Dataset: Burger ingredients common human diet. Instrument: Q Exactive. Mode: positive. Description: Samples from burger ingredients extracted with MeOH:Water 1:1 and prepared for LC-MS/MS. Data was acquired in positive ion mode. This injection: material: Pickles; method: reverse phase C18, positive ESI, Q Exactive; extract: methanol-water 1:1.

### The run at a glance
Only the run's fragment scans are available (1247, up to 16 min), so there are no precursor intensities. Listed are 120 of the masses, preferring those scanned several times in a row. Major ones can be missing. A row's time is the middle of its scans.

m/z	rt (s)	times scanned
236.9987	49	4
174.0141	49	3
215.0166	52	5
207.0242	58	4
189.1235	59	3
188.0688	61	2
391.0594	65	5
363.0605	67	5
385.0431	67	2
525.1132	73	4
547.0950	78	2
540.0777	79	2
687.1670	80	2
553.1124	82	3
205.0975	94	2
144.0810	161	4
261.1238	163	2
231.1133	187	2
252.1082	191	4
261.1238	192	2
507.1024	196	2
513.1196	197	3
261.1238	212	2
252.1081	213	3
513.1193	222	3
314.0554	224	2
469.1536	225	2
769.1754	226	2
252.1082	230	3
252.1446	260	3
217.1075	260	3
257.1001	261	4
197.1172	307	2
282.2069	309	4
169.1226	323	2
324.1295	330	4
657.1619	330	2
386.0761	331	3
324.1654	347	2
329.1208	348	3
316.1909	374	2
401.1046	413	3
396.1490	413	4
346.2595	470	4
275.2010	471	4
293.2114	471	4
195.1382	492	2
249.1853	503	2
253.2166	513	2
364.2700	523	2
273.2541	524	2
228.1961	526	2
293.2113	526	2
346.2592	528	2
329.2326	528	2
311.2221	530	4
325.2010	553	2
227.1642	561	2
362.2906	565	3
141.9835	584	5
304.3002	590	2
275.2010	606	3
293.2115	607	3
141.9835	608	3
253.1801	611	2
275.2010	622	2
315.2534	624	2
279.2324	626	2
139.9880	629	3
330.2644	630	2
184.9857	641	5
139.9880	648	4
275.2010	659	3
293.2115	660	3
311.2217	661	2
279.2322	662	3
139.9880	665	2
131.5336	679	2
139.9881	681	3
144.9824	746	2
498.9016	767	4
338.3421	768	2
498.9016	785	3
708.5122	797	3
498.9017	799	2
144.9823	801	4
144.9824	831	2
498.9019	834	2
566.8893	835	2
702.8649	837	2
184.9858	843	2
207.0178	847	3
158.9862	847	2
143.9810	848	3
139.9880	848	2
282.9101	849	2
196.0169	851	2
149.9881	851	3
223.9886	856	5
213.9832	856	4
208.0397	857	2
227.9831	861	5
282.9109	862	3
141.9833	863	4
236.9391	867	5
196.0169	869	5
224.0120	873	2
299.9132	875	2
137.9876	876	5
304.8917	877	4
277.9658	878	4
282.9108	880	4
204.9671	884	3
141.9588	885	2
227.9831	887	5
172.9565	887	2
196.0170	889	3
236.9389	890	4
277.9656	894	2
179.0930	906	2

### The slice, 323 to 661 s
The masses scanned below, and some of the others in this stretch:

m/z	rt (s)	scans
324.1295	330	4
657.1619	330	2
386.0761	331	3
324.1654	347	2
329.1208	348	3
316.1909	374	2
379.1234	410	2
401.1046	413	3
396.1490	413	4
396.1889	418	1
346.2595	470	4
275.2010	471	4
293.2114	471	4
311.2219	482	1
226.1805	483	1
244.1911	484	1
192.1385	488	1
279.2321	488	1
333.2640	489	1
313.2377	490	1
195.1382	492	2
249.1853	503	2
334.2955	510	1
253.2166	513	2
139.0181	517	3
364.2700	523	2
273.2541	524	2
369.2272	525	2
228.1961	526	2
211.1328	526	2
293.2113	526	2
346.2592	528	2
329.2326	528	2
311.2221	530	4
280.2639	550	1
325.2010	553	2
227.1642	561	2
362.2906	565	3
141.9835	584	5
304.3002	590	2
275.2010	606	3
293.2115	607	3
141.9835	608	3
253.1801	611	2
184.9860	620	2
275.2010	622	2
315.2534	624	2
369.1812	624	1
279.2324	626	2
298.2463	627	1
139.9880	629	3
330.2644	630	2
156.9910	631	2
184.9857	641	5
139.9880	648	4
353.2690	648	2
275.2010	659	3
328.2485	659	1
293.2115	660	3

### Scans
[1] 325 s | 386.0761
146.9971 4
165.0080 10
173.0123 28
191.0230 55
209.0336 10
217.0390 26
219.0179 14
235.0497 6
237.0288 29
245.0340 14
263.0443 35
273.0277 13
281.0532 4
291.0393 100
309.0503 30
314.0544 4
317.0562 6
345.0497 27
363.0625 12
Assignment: Likely metal adduct ion.

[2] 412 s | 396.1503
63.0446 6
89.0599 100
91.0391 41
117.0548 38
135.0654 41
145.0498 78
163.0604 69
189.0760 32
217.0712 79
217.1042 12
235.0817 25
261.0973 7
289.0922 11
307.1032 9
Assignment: [M+NH4]+ of C15H22O11; best candidate, uncertain: CC(O)C(=O)OC(C)C(=O)OC(C)C(=O)OC(C)C(=O)OC(C)C(=O)O.
Peaks: 63.0446 = C2H7O2+; 89.0599 = C4H9O2+; 91.0391 = C3H7O3+; 117.0548 = C5H9O3+; 135.0654 = C5H11O4+; 145.0498 = C6H9O4+; 163.0604 = C6H11O5+; 189.0760 = C8H13O5+; 217.0712 = C9H13O6+ (loss of C6H13NO5); 235.0817 = C9H15O7+ (loss of C6H11NO4); 261.0973 = C11H17O7+ (loss of C4H9NO4); 289.0922 = C12H17O8+ (loss of C3H9NO3); 307.1032 = C12H19O9+ (loss of C3H7NO2)
Ranked candidates for C15H22O11 [M+NH4]+: CC(O)C(=O)OC(C)C(=O)OC(C)C(=O)OC(C)C(=O)OC(C)C(=O)O, p=64%; something else, p=36%

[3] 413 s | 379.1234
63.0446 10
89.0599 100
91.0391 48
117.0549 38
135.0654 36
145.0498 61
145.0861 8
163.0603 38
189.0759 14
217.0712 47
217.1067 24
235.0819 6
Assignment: Comes out with scan 2, and together they fit one molecule, C15H22O11, as [M+NH4]+ there and [M+H]+ here. So this ion is probably C15H23O11+.
Peaks: 63.0446 = C2H7O2+; 89.0599 = C4H9O2+; 91.0391 = C3H7O3+; 117.0549 = C5H9O3+; 135.0654 = C5H11O4+; 145.0498 = C6H9O4+; 145.0861 = C7H13O3+; 163.0603 = C6H11O5+; 189.0759 = C8H13O5+ (loss of C7H10O6); 217.0712 = C9H13O6+ (loss of C6H10O5); 217.1067 = C10H17O5+ (loss of C5H6O6); 235.0819 = C9H15O7+ (loss of C6H8O4)
Ranked candidates for C15H22O11 [M+H]+: CC(O)C(=O)OC(C)C(=O)OC(C)C(=O)OC(C)C(=O)OC(C)C(=O)O, p=52%; something else, p=48%

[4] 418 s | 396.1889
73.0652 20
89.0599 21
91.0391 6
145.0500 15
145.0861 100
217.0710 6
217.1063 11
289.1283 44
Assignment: Small ions: 145.0861 C7H13O3+, 145.0500 C6H9O4+, 91.0391 C3H7O3+, 89.0599 C4H9O2+, 73.0652 C4H9O+. No formula scored well. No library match.

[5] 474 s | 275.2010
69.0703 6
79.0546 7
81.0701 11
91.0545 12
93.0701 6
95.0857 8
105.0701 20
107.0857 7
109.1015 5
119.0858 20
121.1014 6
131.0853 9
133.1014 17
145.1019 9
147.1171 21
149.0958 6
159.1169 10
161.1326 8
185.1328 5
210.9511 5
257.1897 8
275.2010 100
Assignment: Ion formula C18H27O2+; adduct and structure open.
Peaks: 69.0703 = C5H9+; 79.0546 = C6H7+ (loss of C12H20O2); 81.0701 = C6H9+ (loss of C12H18O2); 91.0545 = C7H7+ (loss of C11H20O2); 93.0701 = C7H9+ (loss of C11H18O2); 95.0857 = C7H11+ (loss of C11H16O2); 105.0701 = C8H9+ (loss of C10H18O2); 107.0857 = C8H11+ (loss of C10H16O2); 109.1015 = C8H13+ (loss of C10H14O2); 119.0858 = C9H11+ (loss of C9H16O2); 121.1014 = C9H13+ (loss of C9H14O2); 131.0853 = C10H11+ (loss of C8H16O2); 133.1014 = C10H13+ (loss of C8H14O2); 145.1019 = C11H13+ (loss of C7H14O2); 147.1171 = C11H15+ (loss of C7H12O2); 149.0958 = C10H13O+ (loss of C8H14O); 159.1169 = C12H15+ (loss of C6H12O2); 161.1326 = C12H17+ (loss of C6H10O2); 185.1328 = C14H17+ (loss of C4H10O2); 257.1897 = C18H25O+ (loss of H2O); 275.2010 = C18H27O2+ (precursor)

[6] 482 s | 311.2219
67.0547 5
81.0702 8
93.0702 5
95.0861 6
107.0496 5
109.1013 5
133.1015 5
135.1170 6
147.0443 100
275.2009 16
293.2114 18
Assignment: Ion formula C18H31O4+; adduct and structure open.
Peaks: 67.0547 = C5H7+; 81.0702 = C6H9+; 93.0702 = C7H9+; 95.0861 = C7H11+; 107.0496 = C7H7O+; 109.1013 = C8H13+; 133.1015 = C10H13+ (loss of C8H18O4); 135.1170 = C10H15+ (loss of C8H16O4); 147.0443 = C9H7O2+; 275.2009 = C18H27O2+ (loss of 2 H2O); 293.2114 = C18H29O3+ (loss of H2O)

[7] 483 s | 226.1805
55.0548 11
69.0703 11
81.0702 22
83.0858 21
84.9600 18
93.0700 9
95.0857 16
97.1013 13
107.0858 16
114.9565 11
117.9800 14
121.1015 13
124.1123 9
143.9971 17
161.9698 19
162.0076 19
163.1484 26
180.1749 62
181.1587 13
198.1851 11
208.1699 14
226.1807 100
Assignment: Ion formula C13H24NO2+; adduct and structure open.
Peaks: 55.0548 = C4H7+ (loss of C9H17NO2); 69.0703 = C5H9+ (loss of C8H15NO2); 81.0702 = C6H9+ (loss of C7H15NO2); 83.0858 = C6H11+ (loss of C7H13NO2); 93.0700 = C7H9+ (loss of C6H15NO2); 95.0857 = C7H11+ (loss of C6H13NO2); 97.1013 = C7H13+ (loss of C6H11NO2); 107.0858 = C8H11+ (loss of C5H13NO2); 121.1015 = C9H13+ (loss of C4H11NO2); 124.1123 = C8H14N+ (loss of C5H10O2); 163.1484 = C12H19+ (loss of CH5NO2); 180.1749 = C12H22N+ (loss of CH2O2); 181.1587 = C12H21O+ (loss of CH3NO); 198.1851 = C12H24NO+ (loss of CO); 208.1699 = C13H22NO+ (loss of H2O); 226.1807 = C13H24NO2+ (precursor)

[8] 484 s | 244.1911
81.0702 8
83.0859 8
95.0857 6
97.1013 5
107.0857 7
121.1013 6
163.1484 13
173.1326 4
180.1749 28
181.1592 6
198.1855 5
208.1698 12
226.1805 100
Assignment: C13H26NO3+; most likely C13H25NO3 as [M+H]+. No structure assigned. Class: Fatty Acyls.
Peaks: 81.0702 = C6H9+ (loss of C7H17NO3); 83.0859 = C6H11+ (loss of C7H15NO3); 95.0857 = C7H11+ (loss of C6H15NO3); 97.1013 = C7H13+ (loss of C6H13NO3); 107.0857 = C8H11+; 121.1013 = C9H13+; 163.1484 = C12H19+; 173.1326 = C13H17+; 180.1749 = C12H22N+ (loss of CH2O2 + H2O); 181.1592 = C12H21O+ (loss of CH5NO2); 198.1855 = C12H24NO+ (loss of CH2O2); 208.1698 = C13H22NO+ (loss of 2 H2O); 226.1805 = C13H24NO2+ (loss of H2O)
Ranked candidates for C13H25NO3 [M+H]+: 13-amino-13-oxotridecanoic acid, NC(=O)CCCCCCCCCCCC(=O)O (in silico), p=21%; something else, p=79%

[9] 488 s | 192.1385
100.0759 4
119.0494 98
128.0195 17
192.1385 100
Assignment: Ion formula C12H18NO+; adduct and structure open. Class: Benzene and substituted derivatives.
Peaks: 100.0759 = C5H10NO+ (loss of C7H8); 119.0494 = C8H7O+ (loss of C4H11N); 192.1385 = C12H18NO+ (precursor)

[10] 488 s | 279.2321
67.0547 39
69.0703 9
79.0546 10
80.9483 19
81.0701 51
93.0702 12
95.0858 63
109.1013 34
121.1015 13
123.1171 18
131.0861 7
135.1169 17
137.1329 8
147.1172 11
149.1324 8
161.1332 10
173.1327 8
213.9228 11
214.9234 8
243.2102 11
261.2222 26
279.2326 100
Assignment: Ion formula C18H31O2+; adduct and structure open.
Peaks: 67.0547 = C5H7+; 69.0703 = C5H9+; 79.0546 = C6H7+; 81.0701 = C6H9+ (loss of C12H22O2); 93.0702 = C7H9+ (loss of C11H22O2); 95.0858 = C7H11+ (loss of C11H20O2); 109.1013 = C8H13+ (loss of C10H18O2); 121.1015 = C9H13+ (loss of C9H18O2); 123.1171 = C9H15+ (loss of C9H16O2); 131.0861 = C10H11+; 135.1169 = C10H15+ (loss of C8H16O2); 137.1329 = C10H17+ (loss of C8H14O2); 147.1172 = C11H15+ (loss of C7H16O2); 149.1324 = C11H17+ (loss of C7H14O2); 161.1332 = C12H17+ (loss of C6H14O2); 243.2102 = C18H27+ (loss of 2 H2O); 261.2222 = C18H29O+ (loss of H2O); 279.2326 = C18H31O2+ (precursor)

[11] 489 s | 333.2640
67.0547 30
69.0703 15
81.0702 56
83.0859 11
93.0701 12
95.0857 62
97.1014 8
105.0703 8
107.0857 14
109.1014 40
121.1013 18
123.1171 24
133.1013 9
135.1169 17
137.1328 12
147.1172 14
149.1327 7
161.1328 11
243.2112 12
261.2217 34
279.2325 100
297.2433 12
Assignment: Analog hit: 13,14-dihydro Prostaglandin F1-alpha | CCCCCC(O)CCC1C(O)CC(O)C1CCCCCCC(=O)O | [M+H]+ | delta -26.0157 | -C2H2. Likely C18H36O5, observed as [M+H]+. Probably C2H2 fewer; the site is not known. The link is tentative.
Peaks: 67.0547 = C5H7+; 69.0703 = C5H9+; 81.0702 = C6H9+; 83.0859 = C6H11+; 93.0701 = C7H9+; 95.0857 = C7H11+; 97.1014 = C7H13+; 105.0703 = C8H9+; 107.0857 = C8H11+; 109.1014 = C8H13+; 121.1013 = C9H13+; 123.1171 = C9H15+; 133.1013 = C10H13+; 135.1169 = C10H15+; 137.1328 = C10H17+; 147.1172 = C11H15+; 149.1327 = C11H17+; 161.1328 = C12H17+; 243.2112 = C18H27+; 261.2217 = C18H29O+; 279.2325 = C18H31O2+ (loss of 3 H2O); 297.2433 = C18H33O3+ (loss of 2 H2O)

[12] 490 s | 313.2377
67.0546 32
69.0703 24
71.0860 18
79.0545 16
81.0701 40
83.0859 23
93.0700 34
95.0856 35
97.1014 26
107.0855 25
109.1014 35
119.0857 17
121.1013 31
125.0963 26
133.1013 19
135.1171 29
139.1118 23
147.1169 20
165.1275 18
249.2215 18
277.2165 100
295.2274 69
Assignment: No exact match. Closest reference: FA 18:2;O3 ([M+H-H2O]+ 311.2217), shifted by +2.0157 (+H2). That gives C18H33O4+. Likely change: two more hydrogens (a reduced form). The link is tentative.
Peaks: 67.0546 = C5H7+; 69.0703 = C5H9+; 71.0860 = C5H11+; 79.0545 = C6H7+; 81.0701 = C6H9+; 83.0859 = C6H11+; 93.0700 = C7H9+; 95.0856 = C7H11+; 97.1014 = C7H13+; 107.0855 = C8H11+; 109.1014 = C8H13+; 119.0857 = C9H11+; 121.1013 = C9H13+ (loss of C9H20O4); 125.0963 = C8H13O+ (loss of C10H20O3); 133.1013 = C10H13+; 135.1171 = C10H15+ (loss of C8H18O4); 139.1118 = C9H15O+ (loss of C9H18O3); 147.1169 = C11H15+; 165.1275 = C11H17O+ (loss of C7H16O3); 277.2165 = C18H29O2+ (loss of 2 H2O); 295.2274 = C18H31O3+ (loss of H2O)

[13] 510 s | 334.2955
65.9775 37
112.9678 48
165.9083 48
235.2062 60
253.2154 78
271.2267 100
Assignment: Best ion formula, uncertain: C18H40NO4+.

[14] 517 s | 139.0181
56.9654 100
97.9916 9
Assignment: Likely inorganic or metal-containing ion. A better scan would help confirm this.

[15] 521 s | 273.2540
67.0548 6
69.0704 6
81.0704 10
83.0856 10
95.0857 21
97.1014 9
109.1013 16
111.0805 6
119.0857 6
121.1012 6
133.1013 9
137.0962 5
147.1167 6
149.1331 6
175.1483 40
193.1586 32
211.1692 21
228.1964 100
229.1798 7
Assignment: Precursor loses C2H7N to 228.1964. Ranked ion formulas (unconfirmed): C15H33N2O2+, score 0.62. The first would be C15H32N2O2 as [M+H]+. If C15H33N2O2+: peaks explained: 228.1964 C13H26NO2+, 149.1331 C11H17+, 147.1167 C11H15+, 137.0962 C9H13O+, 133.1013 C10H13+, 121.1012 C9H13+, 119.0857 C9H11+, 111.0805 C7H11O+, 109.1013 C8H13+, 97.1014 C7H13+, 95.0857 C7H11+, 83.0856 C6H11+, 81.0704 C6H9+, 69.0704 C5H9+, 67.0548 C5H7+. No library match.

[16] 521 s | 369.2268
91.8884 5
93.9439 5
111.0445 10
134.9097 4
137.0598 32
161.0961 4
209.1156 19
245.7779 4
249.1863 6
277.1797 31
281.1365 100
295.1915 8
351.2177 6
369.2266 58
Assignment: Best ion formula, uncertain: C18H34NaO6+.
Peaks: 111.0445 = C6H7O2+; 137.0598 = C8H9O2+; 161.0961 = C11H13O+; 209.1156 = C10H18NaO3+ (loss of C8H16O3); 249.1863 = C16H25O2+; 277.1797 = C17H25O3+; 281.1365 = C13H22NaO5+ (loss of C5H12O); 295.1915 = C17H27O4+; 369.2266 = C18H34NaO6+ (precursor)

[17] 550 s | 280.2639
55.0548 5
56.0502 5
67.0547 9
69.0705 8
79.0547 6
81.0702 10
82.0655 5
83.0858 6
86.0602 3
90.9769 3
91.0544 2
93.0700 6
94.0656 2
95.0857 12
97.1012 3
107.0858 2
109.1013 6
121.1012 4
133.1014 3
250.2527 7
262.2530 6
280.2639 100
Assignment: A weak lead: SPB 18:2;O2, C18H35NO2, [M+H-H2O]+.
Peaks: 55.0548 = C4H7+; 56.0502 = C3H6N+; 67.0547 = C5H7+; 69.0705 = C5H9+; 79.0547 = C6H7+; 81.0702 = C6H9+ (loss of C12H25NO); 82.0655 = C5H8N+ (loss of C13H26O); 83.0858 = C6H11+ (loss of C12H23NO); 86.0602 = C4H8NO+ (loss of C14H26); 91.0544 = C7H7+; 93.0700 = C7H9+ (loss of C11H25NO); 94.0656 = C6H8N+ (loss of C12H26O); 95.0857 = C7H11+ (loss of C11H23NO); 97.1012 = C7H13+ (loss of C11H21NO); 107.0858 = C8H11+ (loss of C10H23NO); 109.1013 = C8H13+ (loss of C10H21NO); 121.1012 = C9H13+ (loss of C9H21NO); 133.1014 = C10H13+; 250.2527 = C17H32N+ (loss of CH2O); 262.2530 = C18H32N+ (loss of H2O); 280.2639 = C18H34NO+ (precursor)

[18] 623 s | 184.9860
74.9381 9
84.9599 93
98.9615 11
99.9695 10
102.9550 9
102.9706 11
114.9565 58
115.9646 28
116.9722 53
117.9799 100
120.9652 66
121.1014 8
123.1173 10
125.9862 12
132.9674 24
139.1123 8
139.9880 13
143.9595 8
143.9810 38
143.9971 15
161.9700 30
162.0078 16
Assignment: Likely inorganic or metal-containing ion.

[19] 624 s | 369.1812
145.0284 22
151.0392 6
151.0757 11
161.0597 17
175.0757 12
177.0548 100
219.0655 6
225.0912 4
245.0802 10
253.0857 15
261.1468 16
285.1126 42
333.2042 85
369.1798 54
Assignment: Best ion formula, uncertain: C18H31ClNaO4+. A better scan would help confirm this.

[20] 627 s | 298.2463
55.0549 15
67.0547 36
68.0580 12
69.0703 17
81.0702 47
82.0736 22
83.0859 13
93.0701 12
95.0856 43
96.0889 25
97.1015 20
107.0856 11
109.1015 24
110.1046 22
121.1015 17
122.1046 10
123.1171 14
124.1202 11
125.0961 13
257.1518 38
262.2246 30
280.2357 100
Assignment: Ion formula C18H33O3+; adduct and structure open. The selected precursor is its M+1 isotope peak.

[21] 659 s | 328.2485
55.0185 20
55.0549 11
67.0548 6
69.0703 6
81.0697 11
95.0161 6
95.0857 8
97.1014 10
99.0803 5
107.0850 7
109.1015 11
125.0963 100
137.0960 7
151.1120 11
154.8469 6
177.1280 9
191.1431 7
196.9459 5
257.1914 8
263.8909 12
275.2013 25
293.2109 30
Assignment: C18H34NO4+; most likely C18H30O4 as [M+NH4]+. No structure assigned. A better scan would help confirm this.
Peaks: 55.0185 = C3H3O+; 55.0549 = C4H7+; 67.0548 = C5H7+; 69.0703 = C5H9+; 81.0697 = C6H9+; 95.0857 = C7H11+; 97.1014 = C7H13+; 99.0803 = C6H11O+; 107.0850 = C8H11+; 109.1015 = C8H13+; 125.0963 = C8H13O+; 137.0960 = C9H13O+ (loss of C9H21NO3); 151.1120 = C10H15O+ (loss of C8H19NO3); 177.1280 = C12H17O+; 257.1914 = C18H25O+; 275.2013 = C18H27O2+ (loss of 2 H2O + NH3); 293.2109 = C18H29O3+ (loss of H2O + NH3)

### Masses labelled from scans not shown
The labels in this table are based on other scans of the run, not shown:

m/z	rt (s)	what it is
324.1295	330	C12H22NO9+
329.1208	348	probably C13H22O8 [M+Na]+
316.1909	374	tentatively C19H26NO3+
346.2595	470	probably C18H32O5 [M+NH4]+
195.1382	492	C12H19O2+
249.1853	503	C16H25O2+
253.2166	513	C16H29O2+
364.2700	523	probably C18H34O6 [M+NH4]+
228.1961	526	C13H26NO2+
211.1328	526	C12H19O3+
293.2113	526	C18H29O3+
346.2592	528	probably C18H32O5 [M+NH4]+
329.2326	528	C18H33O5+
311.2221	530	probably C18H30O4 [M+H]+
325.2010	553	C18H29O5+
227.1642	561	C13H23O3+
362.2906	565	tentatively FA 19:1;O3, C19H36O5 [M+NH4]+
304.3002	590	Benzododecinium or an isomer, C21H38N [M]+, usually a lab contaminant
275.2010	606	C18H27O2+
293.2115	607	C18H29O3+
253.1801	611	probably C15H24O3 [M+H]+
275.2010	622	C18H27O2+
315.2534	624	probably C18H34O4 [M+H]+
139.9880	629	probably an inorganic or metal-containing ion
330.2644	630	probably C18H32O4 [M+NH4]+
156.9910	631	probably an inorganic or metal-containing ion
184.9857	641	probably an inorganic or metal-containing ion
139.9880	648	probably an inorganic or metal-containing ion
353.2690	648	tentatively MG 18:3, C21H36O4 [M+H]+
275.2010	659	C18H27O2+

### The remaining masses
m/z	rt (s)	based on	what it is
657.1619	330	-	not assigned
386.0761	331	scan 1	probably a metal adduct ion
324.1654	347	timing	probably [M+NH4]+ of the molecule that gives 329.1208 (C13H22O8)
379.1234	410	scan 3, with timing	probably [M+H]+ of the molecule that gives 396.1490 (C15H22O11), usually a lab contaminant
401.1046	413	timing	probably [M+Na]+ of the molecule that gives 396.1490 (C15H22O11), usually a lab contaminant
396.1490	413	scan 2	tentatively CC(O)C(=O)OC(C)C(=O)OC(C)C(=O)OC(C)C(=O)OC(C)C(=O)O, C15H22O11 [M+NH4]+, usually a lab contaminant
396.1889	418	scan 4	not assigned
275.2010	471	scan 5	C18H27O2+
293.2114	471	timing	probably [M+H-2H2O]+ of the molecule that gives 346.2595 (C18H32O5)
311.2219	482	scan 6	C18H31O4+
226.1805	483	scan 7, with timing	probably [M+H-H2O]+ of the molecule that gives 244.1911 (C13H25NO3)
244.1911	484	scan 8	probably C13H25NO3 [M+H]+
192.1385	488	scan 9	C12H18NO+
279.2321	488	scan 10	C18H31O2+
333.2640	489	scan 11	probably C18H36O5 [M+H]+
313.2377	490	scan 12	C18H33O4+
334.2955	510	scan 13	tentatively C18H40NO4+
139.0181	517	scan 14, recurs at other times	probably an inorganic or metal-containing ion (perhaps background, or a peak's tail)
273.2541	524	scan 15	not assigned
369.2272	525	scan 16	tentatively C18H34NaO6+
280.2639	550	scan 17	tentatively SPB 18:2;O2, C18H35NO2 [M+H-H2O]+
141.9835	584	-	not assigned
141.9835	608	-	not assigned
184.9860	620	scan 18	probably an inorganic or metal-containing ion
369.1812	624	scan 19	tentatively C18H31ClNaO4+
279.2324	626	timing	probably [M+H-2H2O]+ of the molecule that gives 315.2534 (C18H34O4)
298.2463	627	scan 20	perhaps an isotope peak of C18H33O3+
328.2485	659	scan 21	probably C18H30O4 [M+NH4]+
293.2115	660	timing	probably [M+H-H2O]+ of the molecule that gives 328.2485 (C18H30O4)

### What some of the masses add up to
- At 348 s, 2 masses probably come from one molecule, C13H22O8: 329.1208 [M+Na]+ and 324.1654 [M+NH4]+.
- At 413 s, 3 masses probably come from one molecule, tentatively CC(O)C(=O)OC(C)C(=O)OC(C)C(=O)OC(C)C(=O)OC(C)C(=O)O (C15H22O11), usually a lab contaminant: 396.1490 [M+NH4]+, 379.1234 [M+H]+ and 401.1046 [M+Na]+.
- At 470 s, 2 masses probably come from one molecule, C18H32O5: 346.2595 [M+NH4]+ and 293.2114 [M+H-2H2O]+.
- At 484 s, 2 masses probably come from one molecule, C13H25NO3: 244.1911 [M+H]+ and 226.1805 [M+H-H2O]+.
- At 624 s, 2 masses probably come from one molecule, C18H34O4: 315.2534 [M+H]+ and 279.2324 [M+H-2H2O]+.
- At 659 s, 2 masses probably come from one molecule, C18H30O4: 328.2485 [M+NH4]+ and 293.2115 [M+H-H2O]+.